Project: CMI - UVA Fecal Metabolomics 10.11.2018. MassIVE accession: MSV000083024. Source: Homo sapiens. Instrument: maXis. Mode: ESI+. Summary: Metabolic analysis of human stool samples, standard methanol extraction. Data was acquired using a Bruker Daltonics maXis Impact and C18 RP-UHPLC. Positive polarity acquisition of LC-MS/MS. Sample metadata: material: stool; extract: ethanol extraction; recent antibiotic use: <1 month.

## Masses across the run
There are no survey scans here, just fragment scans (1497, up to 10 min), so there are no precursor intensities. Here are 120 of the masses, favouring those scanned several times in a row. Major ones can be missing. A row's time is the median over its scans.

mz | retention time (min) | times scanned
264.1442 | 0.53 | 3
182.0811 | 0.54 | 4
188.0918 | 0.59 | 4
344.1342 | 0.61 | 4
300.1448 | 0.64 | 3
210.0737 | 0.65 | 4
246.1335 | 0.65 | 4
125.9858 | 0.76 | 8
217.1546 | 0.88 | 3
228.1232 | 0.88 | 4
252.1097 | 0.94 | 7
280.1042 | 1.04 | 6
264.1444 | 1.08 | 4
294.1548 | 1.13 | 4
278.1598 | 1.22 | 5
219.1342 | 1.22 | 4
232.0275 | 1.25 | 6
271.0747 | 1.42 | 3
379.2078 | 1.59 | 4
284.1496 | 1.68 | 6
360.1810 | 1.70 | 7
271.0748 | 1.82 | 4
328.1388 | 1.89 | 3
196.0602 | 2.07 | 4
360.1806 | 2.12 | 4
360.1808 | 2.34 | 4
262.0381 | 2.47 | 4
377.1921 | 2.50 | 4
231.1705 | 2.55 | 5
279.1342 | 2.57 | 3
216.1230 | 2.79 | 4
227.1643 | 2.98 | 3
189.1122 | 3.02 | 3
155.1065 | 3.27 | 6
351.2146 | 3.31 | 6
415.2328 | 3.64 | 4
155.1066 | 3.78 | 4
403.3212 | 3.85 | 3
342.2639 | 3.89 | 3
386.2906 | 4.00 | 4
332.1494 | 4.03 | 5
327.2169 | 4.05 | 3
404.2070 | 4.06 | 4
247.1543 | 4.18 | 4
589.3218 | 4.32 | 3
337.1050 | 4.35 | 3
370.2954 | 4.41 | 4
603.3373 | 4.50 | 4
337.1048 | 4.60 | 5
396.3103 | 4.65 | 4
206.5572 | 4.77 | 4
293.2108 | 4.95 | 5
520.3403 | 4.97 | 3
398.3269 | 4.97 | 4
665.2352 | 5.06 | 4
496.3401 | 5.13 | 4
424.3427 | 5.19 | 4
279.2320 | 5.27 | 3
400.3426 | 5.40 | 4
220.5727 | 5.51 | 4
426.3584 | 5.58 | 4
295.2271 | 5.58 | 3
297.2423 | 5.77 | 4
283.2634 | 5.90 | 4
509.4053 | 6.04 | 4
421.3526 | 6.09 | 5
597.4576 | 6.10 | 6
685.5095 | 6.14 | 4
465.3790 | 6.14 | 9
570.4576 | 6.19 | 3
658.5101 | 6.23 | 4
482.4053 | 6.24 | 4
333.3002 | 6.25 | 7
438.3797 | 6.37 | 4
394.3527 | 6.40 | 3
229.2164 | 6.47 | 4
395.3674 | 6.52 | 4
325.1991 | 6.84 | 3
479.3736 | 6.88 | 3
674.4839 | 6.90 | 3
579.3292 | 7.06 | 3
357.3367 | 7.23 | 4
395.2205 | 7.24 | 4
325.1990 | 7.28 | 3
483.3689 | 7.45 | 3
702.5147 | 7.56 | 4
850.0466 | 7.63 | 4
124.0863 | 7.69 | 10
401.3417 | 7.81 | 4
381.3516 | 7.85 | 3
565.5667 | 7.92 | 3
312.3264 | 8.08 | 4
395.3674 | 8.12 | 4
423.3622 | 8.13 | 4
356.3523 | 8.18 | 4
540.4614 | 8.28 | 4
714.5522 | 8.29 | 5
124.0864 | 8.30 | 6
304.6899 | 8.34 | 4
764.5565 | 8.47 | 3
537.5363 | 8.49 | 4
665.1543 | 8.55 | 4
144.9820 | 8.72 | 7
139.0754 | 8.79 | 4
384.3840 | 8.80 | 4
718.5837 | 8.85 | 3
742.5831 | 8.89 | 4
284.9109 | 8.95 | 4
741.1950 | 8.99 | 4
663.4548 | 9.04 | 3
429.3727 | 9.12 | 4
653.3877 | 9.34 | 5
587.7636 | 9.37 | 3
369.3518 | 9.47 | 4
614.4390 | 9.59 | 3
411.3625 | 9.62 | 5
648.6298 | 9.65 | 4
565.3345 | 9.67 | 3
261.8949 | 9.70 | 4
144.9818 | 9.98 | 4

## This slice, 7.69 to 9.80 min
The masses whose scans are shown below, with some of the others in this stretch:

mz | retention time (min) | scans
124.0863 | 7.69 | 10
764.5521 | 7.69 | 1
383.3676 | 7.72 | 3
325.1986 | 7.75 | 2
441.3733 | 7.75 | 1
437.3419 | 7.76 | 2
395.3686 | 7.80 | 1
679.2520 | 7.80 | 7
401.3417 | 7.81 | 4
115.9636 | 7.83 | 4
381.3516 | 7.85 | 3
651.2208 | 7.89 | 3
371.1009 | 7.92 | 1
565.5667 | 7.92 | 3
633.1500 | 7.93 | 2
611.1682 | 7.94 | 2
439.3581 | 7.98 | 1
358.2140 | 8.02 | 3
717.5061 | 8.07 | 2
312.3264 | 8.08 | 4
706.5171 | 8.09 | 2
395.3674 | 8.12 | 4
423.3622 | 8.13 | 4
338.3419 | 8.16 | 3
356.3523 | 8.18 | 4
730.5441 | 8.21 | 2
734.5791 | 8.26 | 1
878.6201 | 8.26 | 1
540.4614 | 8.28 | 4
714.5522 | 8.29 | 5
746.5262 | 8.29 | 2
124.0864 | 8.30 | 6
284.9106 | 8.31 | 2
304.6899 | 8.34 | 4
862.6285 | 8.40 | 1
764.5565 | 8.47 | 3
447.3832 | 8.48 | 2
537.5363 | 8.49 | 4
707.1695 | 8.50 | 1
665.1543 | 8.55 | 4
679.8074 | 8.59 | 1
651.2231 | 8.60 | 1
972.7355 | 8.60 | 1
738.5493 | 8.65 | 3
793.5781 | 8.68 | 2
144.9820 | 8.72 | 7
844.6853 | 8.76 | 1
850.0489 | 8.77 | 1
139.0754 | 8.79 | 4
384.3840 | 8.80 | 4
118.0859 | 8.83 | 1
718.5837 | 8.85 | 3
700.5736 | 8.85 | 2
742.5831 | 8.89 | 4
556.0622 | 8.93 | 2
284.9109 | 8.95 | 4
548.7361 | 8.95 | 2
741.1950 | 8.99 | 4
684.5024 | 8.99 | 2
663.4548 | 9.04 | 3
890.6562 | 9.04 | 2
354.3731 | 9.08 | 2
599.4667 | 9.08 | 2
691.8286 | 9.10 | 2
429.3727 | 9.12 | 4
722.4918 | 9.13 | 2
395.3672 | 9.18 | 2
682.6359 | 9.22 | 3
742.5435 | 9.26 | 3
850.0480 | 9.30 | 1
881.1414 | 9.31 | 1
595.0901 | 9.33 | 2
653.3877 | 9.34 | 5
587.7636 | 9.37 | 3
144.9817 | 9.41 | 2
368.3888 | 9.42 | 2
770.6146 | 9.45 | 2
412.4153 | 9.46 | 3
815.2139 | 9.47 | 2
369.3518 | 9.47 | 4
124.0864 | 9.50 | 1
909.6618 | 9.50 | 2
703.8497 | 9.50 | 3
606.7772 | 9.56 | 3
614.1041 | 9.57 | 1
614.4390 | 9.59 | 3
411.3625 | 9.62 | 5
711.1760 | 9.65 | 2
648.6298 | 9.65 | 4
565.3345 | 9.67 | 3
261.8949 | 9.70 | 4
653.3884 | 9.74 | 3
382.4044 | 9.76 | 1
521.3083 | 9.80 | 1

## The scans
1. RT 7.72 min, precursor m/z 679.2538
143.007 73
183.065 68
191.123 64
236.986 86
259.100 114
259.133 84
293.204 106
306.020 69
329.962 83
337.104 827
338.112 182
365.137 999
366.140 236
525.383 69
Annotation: Ion formula probably C36H35N6O8+. This scan alone may not settle the call.
Peak assignments: 183.065: C9H11O4+; 259.133: C16H19O3+; 337.104: C16H13N6O3+

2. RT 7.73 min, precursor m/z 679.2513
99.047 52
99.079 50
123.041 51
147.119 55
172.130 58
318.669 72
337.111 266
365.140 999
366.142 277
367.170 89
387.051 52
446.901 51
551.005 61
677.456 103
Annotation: Ion formula probably C36H35N6O8+. This scan alone may not settle the call.

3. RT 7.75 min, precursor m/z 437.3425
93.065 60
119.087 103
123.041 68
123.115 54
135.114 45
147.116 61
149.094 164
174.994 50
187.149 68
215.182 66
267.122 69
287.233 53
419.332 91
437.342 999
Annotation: Ion formula probably C30H45O2+. This scan alone may not settle the call.

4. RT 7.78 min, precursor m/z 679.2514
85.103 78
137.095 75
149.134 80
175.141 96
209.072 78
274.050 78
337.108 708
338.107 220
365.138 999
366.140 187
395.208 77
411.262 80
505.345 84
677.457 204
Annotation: Ion formula probably C36H35N6O8+.
Peak assignments: 337.108: C21H13N4O+; 395.208: C22H27N4O3+

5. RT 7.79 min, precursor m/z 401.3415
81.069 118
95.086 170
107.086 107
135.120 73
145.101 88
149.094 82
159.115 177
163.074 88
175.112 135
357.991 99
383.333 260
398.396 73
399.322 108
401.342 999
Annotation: Ion formula probably C27H45O2+.

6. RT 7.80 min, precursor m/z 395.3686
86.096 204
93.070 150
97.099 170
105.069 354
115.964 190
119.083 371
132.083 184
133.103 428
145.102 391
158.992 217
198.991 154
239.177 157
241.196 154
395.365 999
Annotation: Fragments with one fitting formula: 93.070 C7H9+, 86.096 C5H12N+. Commonly read as 86.096 (leucine or isoleucine immonium), though other structures fit.

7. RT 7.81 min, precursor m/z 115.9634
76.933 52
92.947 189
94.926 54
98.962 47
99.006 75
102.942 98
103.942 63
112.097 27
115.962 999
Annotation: Likely inorganic or metal-containing ion.

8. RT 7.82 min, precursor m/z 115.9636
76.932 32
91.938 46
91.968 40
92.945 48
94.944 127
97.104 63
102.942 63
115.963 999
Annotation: Likely inorganic or metal-containing ion.

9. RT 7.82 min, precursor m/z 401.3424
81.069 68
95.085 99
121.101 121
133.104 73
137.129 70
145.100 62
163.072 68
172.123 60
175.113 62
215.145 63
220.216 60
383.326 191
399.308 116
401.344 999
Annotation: Fragments with one fitting formula: 145.100 C11H13+, 121.101 C9H13+, 95.085 C7H11+.

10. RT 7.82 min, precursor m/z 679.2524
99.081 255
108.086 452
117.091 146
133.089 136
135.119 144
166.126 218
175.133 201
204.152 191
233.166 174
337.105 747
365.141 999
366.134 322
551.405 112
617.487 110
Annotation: Ion formula probably C36H35N6O8+. This scan alone may not settle the call.
Peak assignments: 99.081: C6H11O+; 117.091: C6H13O2+; 175.133: C9H19O3+; 337.105: C16H13N6O3+

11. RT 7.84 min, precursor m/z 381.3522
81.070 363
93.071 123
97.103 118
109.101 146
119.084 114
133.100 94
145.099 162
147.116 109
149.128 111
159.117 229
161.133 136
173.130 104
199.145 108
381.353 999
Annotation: Ion formula probably C28H45+.

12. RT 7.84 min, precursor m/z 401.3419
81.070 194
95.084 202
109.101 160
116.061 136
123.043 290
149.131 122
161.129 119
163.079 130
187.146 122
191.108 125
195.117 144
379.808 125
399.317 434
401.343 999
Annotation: Ion formula probably C27H45O2+.

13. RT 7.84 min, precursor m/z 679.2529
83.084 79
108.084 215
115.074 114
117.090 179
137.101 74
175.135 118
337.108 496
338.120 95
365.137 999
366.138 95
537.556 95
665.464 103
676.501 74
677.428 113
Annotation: Ion formula probably C36H35N6O8+. This scan alone may not settle the call.
Peak assignments: 117.090: C6H13O2+; 175.135: C12H17N+•; 337.108: C21H13N4O+

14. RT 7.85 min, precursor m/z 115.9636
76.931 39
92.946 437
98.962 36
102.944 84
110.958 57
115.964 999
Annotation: Likely inorganic or metal-containing ion.

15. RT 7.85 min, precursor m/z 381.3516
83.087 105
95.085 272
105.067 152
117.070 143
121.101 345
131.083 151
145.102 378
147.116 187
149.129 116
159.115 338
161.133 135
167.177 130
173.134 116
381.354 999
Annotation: Fragments with one fitting formula: 161.133 C12H17+, 147.116 C11H15+, 145.102 C11H13+, 121.101 C9H13+, 117.070 C9H9+, 95.085 C7H11+.

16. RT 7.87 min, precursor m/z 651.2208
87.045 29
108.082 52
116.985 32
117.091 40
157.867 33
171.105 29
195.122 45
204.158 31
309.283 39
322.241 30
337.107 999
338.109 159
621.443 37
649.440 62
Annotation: Ion formula probably C36H36NaO10+.
Peak assignments: 195.122: C8H19O5+; 337.107: C20H17O5+

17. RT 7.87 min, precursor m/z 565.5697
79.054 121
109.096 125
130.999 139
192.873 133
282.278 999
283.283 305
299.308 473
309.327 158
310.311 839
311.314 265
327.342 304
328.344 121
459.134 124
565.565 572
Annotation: Fragments with one fitting formula: 79.054 C6H7+.

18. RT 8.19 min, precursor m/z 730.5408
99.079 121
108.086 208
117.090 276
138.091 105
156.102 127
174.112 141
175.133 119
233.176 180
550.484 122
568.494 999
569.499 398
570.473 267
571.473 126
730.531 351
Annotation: Fragments with one fitting formula: 174.112 C8H16NO3+, 156.102 C8H14NO2+, 138.091 C8H12NO+.

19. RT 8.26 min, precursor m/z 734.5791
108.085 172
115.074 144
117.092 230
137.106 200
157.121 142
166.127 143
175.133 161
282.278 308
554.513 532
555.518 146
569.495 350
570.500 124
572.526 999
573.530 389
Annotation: Ion C40H80NO10+, likely [M+H]+ of C40H79NO10; structure open.
Peak assignments: 115.074: C6H11O2+; 175.133: C9H19O3+; 282.278: C18H36NO+; 554.513: C34H68NO4+; 572.526: C34H70NO5+

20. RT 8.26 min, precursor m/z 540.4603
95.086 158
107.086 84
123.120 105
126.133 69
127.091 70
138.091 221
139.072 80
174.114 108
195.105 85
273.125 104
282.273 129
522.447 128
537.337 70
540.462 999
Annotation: Fragments with one fitting formula: 95.086 C7H11+.

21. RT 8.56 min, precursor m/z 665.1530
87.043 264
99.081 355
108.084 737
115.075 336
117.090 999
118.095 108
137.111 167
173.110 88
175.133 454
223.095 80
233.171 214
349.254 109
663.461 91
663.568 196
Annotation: Fragments with one fitting formula: 115.075 C6H11O2+, 99.081 C6H11O+.

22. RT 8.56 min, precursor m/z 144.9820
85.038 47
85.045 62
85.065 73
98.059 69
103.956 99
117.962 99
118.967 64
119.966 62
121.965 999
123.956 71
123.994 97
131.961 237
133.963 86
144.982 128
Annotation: Likely inorganic or metal-containing ion.

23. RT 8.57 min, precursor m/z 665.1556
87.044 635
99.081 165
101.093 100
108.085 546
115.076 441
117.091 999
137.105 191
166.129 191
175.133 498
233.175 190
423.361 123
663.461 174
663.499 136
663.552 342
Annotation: Fragments with one fitting formula: 117.091 C6H13O2+, 99.081 C6H11O+, 87.044 C4H7O2+.

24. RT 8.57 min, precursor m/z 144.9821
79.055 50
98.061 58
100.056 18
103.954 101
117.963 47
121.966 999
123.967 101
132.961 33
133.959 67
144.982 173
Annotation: Likely inorganic or metal-containing ion.

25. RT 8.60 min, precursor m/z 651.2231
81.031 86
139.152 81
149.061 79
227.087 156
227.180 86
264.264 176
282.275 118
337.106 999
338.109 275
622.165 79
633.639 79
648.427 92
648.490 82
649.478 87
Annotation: Ion formula probably C36H36NaO10+. This scan alone may not settle the call.
Peak assignments: 81.031: C3H6NaO+; 227.180: C17H23+; 337.106: C20H17O5+

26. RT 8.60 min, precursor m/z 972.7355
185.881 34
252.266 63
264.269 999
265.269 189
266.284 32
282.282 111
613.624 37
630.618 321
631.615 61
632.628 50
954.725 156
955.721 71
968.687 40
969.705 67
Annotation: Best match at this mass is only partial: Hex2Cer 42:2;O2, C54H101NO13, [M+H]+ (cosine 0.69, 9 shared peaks). Mass differences fit H2O to 954.725.

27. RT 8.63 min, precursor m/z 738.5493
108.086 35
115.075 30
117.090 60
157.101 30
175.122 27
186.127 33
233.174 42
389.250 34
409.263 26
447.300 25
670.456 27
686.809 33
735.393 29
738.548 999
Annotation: Composition C40H77NNaO9+; not identified further. Another ion of the same compound would help confirm this.

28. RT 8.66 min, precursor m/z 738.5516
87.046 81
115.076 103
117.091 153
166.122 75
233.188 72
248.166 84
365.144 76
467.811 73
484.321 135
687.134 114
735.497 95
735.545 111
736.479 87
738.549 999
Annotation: Ion formula probably C40H77NNaO9+. Another ion of the same compound would help confirm this.

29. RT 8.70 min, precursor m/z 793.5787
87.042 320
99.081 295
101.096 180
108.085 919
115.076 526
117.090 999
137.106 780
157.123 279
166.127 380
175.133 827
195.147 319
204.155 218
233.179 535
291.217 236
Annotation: Fragments with one fitting formula: 157.123 C9H17O2+, 115.076 C6H11O2+, 101.096 C6H13O+.

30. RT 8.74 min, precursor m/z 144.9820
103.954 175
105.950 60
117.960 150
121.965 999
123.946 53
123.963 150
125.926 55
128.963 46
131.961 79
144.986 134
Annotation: Likely inorganic or metal-containing ion.

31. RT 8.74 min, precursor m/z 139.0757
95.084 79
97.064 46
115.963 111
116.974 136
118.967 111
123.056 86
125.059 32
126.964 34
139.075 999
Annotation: Ion C8H11O2+, likely [M+H]+ of C8H10O2; structure open.

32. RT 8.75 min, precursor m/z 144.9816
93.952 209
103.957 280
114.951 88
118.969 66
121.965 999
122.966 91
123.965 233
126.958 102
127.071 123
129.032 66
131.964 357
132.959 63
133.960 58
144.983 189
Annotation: Likely inorganic or metal-containing ion.

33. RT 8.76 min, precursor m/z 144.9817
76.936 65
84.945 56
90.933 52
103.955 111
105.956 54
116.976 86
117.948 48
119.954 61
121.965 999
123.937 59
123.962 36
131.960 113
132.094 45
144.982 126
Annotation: Likely inorganic or metal-containing ion.

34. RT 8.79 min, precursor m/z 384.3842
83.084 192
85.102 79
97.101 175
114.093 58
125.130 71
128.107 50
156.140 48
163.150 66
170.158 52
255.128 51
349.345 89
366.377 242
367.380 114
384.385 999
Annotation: Ion formula probably C24H50NO2+.

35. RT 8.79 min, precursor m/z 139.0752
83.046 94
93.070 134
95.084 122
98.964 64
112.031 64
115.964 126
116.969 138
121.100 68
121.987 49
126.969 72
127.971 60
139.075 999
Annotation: Ion formula probably C8H11O2+.

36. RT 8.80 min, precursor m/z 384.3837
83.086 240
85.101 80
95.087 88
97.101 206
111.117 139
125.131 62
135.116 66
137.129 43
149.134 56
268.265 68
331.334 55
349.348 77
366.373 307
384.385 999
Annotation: Composition C24H50NO2+; not identified further. This scan alone may not settle the call.
Peak assignments: 83.086: C6H11+; 85.101: C6H13+; 97.101: C7H13+; 111.117: C8H15+; 366.373: C24H48NO+ (loss of H2O); 384.385: C24H50NO2+ (precursor)

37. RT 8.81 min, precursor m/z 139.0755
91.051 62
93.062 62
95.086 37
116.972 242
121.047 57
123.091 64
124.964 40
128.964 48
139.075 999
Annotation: Ion C8H11O2+, likely [M+H]+ of C8H10O2; structure open.

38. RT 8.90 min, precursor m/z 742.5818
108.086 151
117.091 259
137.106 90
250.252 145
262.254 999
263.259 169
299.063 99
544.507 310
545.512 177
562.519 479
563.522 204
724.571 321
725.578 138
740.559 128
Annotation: Ion C42H80NO9+, likely [M+H]+ of C42H79NO9; structure open. Class: Sphingolipids.
Peak assignments: 117.091: C6H13O2+; 250.252: C17H32N+; 262.254: C18H32N+; 544.507: C36H66NO2+; 545.512: C33H69O5+; 562.519: C36H68NO3+; 724.571: C42H78NO8+ (loss of H2O); 725.578: C42H79NO8+•

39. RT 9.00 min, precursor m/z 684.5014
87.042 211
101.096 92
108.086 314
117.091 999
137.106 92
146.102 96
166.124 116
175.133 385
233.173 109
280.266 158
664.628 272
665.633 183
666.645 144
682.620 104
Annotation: Fragments with one fitting formula: 117.091 C6H13O2+, 101.096 C6H13O+.

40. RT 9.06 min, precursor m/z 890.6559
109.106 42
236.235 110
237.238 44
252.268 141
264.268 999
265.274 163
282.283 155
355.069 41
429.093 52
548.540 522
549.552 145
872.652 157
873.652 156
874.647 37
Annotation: A weak lead: Hex2Cer 36:1;O2, C48H91NO13, [M+H]+. This scan alone may not settle the call.
Peak assignments: 252.268: C17H34N+; 264.268: C18H34N+; 548.540: C36H70NO2+; 873.652: C48H91NO12+•

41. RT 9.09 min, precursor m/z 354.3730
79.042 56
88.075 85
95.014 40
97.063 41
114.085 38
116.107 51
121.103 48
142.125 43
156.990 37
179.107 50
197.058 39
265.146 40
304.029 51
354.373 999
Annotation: Ion formula probably C23H48NO+.

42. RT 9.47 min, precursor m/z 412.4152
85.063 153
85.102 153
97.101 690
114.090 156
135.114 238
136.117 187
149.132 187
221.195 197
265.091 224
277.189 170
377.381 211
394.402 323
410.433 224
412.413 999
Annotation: Ion formula probably C26H54NO2+. Much of the strong signal is not assigned to this ion.

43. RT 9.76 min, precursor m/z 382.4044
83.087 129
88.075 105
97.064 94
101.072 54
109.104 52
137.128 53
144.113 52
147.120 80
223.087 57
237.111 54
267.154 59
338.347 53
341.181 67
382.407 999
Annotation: Fragments with one fitting formula: 144.113 C6H14N3O+.

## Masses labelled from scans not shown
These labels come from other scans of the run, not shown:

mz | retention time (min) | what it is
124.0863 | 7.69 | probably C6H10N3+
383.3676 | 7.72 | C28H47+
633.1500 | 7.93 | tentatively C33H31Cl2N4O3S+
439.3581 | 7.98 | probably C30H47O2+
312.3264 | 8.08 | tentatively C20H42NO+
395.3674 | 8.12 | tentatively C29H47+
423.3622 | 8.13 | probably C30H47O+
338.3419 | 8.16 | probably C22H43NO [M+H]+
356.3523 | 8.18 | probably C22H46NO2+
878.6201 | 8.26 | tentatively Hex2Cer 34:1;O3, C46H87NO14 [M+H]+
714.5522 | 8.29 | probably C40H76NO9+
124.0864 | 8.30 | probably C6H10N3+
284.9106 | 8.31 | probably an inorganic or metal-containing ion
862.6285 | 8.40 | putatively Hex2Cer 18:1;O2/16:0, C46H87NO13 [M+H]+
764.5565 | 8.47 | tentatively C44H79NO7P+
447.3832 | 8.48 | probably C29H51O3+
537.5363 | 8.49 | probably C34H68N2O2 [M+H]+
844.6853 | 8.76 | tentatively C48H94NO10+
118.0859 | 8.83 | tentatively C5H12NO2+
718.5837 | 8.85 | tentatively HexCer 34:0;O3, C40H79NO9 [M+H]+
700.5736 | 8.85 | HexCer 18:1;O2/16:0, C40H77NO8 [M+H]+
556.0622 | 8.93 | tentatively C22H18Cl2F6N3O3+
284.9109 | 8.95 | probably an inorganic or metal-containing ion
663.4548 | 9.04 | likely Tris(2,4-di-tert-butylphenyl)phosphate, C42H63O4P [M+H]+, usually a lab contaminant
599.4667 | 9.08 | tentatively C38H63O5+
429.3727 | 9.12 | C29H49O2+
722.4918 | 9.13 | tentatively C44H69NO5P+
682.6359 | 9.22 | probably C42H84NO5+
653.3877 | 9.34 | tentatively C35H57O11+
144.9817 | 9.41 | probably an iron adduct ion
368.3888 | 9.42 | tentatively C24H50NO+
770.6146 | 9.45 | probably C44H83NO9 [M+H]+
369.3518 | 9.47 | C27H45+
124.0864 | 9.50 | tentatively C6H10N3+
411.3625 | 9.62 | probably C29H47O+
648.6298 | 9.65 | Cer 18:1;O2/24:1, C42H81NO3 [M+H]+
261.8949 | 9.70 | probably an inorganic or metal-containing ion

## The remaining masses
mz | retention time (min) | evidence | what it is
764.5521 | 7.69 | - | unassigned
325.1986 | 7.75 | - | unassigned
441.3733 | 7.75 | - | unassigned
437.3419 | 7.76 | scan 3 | tentatively C30H45O2+
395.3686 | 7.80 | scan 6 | unassigned
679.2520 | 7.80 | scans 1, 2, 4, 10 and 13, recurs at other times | tentatively C36H35N6O8+ (perhaps background, or a peak's tail)
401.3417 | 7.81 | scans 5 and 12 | tentatively C27H45O2+
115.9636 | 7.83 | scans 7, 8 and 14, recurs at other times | probably an inorganic or metal-containing ion (perhaps background, or a peak's tail)
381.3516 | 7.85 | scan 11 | tentatively C28H45+
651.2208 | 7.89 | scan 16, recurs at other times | tentatively C36H36NaO10+ (perhaps background, or a peak's tail)
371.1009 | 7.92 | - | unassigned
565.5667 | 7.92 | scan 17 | unassigned
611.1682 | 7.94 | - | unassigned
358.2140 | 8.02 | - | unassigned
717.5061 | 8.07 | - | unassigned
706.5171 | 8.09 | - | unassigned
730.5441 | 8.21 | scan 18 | unassigned
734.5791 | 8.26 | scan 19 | probably C40H79NO10 [M+H]+
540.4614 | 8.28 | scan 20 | unassigned
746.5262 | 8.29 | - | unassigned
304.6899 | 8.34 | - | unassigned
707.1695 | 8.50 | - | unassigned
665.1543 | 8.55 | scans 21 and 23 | unassigned
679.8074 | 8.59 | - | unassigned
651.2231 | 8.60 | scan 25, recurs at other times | tentatively C36H36NaO10+ (perhaps background, or a peak's tail)
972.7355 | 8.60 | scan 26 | unassigned
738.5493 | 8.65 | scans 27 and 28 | probably C40H77NNaO9+
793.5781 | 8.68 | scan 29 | unassigned
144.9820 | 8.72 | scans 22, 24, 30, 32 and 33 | probably an inorganic or metal-containing ion
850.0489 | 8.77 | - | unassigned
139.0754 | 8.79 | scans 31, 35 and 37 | probably C8H10O2 [M+H]+
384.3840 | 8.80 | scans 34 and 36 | tentatively C24H50NO2+
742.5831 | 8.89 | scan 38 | probably C42H79NO9 [M+H]+
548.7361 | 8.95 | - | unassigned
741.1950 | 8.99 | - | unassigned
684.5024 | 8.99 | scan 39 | unassigned
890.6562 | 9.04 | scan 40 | tentatively Hex2Cer 36:1;O2, C48H91NO13 [M+H]+
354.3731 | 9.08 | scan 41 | tentatively C23H48NO+
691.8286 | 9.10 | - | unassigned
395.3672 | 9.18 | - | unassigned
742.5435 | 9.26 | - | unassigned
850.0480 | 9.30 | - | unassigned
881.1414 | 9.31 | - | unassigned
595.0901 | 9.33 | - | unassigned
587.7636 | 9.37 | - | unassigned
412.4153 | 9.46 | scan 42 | tentatively C26H54NO2+ (the spectrum may be mixed)
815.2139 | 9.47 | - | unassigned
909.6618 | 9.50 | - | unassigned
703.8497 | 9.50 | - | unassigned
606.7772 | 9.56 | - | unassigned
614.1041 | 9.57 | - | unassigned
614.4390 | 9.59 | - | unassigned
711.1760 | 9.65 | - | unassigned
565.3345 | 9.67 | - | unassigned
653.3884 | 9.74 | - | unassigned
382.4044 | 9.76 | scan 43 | unassigned
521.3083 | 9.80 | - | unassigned